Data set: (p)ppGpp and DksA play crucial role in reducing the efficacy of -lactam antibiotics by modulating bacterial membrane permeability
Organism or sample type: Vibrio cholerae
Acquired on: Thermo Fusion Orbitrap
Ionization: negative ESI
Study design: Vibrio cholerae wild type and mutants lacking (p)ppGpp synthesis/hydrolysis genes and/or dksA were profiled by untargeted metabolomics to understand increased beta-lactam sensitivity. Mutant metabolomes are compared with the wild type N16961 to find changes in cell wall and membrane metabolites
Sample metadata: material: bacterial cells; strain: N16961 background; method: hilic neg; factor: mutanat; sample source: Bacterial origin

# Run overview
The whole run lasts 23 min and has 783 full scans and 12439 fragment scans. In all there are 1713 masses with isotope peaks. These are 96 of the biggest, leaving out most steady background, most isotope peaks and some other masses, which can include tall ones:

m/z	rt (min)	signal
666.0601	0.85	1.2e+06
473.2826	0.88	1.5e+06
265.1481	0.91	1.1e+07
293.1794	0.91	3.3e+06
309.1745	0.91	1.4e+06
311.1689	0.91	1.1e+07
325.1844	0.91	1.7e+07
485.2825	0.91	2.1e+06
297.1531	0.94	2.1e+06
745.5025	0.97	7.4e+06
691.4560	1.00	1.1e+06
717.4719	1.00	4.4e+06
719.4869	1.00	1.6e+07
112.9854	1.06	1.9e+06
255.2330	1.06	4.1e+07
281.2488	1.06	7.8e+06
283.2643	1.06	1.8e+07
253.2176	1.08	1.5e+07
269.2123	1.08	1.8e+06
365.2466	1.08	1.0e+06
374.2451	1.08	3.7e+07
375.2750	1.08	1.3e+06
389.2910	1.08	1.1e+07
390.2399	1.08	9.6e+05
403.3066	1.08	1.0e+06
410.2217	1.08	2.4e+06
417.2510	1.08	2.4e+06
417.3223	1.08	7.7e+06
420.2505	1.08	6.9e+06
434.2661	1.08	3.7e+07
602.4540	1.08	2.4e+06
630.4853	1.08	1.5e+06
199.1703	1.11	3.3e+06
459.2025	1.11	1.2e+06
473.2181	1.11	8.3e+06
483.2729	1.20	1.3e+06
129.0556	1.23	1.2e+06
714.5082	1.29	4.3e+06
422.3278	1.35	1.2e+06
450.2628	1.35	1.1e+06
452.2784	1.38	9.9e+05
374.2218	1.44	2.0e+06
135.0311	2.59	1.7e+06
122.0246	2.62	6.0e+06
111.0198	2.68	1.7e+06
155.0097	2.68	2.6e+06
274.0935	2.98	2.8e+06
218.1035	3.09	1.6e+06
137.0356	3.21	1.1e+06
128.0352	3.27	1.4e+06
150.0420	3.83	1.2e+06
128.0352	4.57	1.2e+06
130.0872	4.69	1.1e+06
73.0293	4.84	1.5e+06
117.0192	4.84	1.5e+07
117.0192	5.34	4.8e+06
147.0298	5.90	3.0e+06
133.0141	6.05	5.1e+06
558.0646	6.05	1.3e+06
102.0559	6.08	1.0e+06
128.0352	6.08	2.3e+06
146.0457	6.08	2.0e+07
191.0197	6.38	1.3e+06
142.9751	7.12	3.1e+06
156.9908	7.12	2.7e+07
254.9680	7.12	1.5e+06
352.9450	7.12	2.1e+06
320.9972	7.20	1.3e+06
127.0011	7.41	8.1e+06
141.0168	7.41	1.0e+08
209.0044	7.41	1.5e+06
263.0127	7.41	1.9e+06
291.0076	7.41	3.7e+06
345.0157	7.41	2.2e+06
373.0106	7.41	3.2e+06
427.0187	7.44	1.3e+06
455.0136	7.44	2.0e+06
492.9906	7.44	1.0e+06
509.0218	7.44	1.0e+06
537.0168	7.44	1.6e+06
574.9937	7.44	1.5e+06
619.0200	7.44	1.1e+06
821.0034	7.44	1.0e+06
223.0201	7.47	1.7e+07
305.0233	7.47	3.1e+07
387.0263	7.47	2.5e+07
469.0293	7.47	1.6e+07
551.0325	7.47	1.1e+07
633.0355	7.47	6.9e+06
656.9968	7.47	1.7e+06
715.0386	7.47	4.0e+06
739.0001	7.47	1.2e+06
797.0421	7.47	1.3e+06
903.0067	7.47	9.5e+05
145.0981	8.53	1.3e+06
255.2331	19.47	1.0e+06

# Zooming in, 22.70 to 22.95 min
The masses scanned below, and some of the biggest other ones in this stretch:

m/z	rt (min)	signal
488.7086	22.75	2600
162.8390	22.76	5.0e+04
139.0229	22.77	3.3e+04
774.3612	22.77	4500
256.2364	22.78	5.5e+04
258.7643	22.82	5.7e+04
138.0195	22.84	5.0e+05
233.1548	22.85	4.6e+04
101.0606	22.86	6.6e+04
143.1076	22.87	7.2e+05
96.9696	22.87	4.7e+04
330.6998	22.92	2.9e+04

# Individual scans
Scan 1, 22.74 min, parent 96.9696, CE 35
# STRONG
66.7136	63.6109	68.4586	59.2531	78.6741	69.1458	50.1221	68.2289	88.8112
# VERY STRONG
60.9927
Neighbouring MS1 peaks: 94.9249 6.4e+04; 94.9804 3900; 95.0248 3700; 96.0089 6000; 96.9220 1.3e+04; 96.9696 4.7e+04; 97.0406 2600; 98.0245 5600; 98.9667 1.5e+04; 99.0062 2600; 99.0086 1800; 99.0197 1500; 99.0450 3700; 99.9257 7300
Tentative composition CH2ClO3-. A better scan would help confirm this. Much of the strong signal is not assigned to this ion.

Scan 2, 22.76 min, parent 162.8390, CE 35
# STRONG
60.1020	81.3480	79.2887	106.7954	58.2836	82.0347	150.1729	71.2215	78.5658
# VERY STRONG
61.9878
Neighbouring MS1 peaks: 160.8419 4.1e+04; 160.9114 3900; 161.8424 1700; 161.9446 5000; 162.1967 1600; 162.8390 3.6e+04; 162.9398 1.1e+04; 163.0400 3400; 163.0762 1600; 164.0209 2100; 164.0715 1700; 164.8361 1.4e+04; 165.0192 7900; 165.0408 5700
Reads as inorganic or metal-containing ion. A better scan would help confirm this.

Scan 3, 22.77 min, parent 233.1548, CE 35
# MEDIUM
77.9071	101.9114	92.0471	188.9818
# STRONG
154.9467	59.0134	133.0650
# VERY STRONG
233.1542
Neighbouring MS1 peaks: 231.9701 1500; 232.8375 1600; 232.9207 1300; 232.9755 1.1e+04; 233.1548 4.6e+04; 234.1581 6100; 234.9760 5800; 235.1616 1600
Tentative composition C15H21O2-.

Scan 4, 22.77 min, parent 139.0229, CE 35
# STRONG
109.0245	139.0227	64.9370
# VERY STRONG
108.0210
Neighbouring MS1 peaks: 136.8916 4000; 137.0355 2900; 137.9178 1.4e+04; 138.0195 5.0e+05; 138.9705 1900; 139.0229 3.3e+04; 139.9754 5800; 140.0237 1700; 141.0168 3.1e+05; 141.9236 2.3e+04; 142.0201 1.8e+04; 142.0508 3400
Composition C6H4NO3-; not identified further. The selected precursor is its M+1 isotope peak.

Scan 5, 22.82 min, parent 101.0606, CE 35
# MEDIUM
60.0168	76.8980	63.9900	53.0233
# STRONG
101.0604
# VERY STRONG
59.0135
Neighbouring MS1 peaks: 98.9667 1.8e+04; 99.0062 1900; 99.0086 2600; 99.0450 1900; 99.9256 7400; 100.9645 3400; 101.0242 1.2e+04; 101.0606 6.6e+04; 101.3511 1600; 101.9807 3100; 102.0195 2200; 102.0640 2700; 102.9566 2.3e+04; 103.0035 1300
Tentative composition C5H9O2-.
Annotated peaks: 59.0135 C2H3O2- loss of C3H6 | 101.0604 C5H9O2- (precursor)
Candidates for C5H10O2 [M-H]-, with the chance of each: 0.10 Propyl acetate, CCCOC(C)=O | 0.07 Isopropyl acetate, CC(=O)OC(C)C | 0.83 not listed

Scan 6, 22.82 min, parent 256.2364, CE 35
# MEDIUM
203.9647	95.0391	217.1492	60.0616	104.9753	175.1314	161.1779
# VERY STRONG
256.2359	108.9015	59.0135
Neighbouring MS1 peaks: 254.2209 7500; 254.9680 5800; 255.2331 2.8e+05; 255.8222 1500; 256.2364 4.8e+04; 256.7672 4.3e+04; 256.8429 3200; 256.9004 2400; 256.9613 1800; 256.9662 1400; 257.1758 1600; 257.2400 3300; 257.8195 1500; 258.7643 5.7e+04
Composition C16H31O2-; not identified further. The selected precursor is its M+1 isotope peak. The spectrum may be mixed.

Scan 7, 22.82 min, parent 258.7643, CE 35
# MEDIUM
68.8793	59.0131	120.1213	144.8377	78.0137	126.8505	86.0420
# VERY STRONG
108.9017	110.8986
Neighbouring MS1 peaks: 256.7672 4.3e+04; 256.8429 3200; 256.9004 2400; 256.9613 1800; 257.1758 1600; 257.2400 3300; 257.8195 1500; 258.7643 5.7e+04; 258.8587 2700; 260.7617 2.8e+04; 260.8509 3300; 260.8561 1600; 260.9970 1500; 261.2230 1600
Reads as inorganic or metal-containing ion.

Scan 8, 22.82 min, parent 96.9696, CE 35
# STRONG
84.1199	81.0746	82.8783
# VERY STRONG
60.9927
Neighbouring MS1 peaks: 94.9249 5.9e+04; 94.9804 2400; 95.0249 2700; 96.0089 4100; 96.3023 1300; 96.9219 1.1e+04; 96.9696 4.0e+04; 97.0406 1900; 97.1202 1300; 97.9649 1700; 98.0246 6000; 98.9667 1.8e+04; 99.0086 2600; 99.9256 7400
Tentative composition CH2ClO3-. A better scan would help confirm this.
Annotated peaks: 60.9927 CHO3- loss of HCl
Candidates, with the chance of each: 0.20 Carbonic acid, O=C(O)O as [M+Cl]- | 0.06 chloromethanetriol, OC(O)(O)Cl as [M-H]- | 0.74 not listed

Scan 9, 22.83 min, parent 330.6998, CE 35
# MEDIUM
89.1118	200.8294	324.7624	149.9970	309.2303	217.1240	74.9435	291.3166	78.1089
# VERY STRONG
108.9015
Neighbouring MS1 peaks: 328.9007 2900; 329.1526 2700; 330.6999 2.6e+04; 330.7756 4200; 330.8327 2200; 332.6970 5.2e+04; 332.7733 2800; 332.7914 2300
Reads as inorganic or metal-containing ion. A better scan would help confirm this.

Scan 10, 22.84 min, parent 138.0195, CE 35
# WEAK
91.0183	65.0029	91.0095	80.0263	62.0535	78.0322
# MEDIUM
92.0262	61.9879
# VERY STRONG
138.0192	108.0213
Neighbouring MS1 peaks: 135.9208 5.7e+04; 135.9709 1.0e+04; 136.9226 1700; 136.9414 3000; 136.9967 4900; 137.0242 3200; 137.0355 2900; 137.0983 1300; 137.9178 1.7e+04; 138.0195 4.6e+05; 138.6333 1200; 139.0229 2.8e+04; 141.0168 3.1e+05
Composition C6H4NO3-; not identified further.

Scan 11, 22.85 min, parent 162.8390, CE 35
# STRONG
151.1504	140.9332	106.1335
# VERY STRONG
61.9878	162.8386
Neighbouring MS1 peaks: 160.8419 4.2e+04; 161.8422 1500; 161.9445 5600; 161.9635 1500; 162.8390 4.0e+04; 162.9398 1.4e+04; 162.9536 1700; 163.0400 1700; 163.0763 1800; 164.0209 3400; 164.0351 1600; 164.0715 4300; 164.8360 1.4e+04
Reads as inorganic or metal-containing ion. A better scan would help confirm this.

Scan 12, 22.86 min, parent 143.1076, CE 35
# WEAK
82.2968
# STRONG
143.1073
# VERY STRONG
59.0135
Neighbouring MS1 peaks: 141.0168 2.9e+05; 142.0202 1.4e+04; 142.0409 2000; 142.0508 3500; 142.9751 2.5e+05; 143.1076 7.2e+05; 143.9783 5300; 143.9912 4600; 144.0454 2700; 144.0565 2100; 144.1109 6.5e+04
Ion C8H15O2-, likely [M-H]- of C8H16O2; structure open. A better scan would help confirm this.
Annotated peaks: 59.0135 C2H3O2- loss of C6H12 | 143.1073 C8H15O2- (precursor)
Candidates for C8H16O2 [M-H]-, with the chance of each: 0.22 Hexyl acetate, CCCCCCOC(C)=O | 0.78 not listed

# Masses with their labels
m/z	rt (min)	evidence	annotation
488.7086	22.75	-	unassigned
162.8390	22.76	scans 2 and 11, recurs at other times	probably an inorganic or metal-containing ion (perhaps background, or a peak's tail)
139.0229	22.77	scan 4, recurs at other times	perhaps an isotope peak of C6H4NO3- (perhaps background, or a peak's tail)
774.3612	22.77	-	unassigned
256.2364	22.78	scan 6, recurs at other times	perhaps an isotope peak of C16H31O2- (perhaps background, or a peak's tail)
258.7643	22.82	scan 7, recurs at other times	probably an inorganic or metal-containing ion (perhaps background, or a peak's tail)
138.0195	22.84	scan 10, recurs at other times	probably C6H4NO3- (perhaps background, or a peak's tail)
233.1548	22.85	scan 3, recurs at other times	tentatively C15H21O2- (perhaps background, or a peak's tail)
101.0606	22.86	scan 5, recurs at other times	tentatively C5H9O2- (perhaps background, or a peak's tail)
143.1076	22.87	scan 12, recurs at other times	probably C8H16O2 [M-H]- (perhaps background, or a peak's tail)
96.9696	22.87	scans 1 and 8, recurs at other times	tentatively CH2ClO3- (the spectrum may be mixed) (perhaps background, or a peak's tail)
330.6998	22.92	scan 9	probably an inorganic or metal-containing ion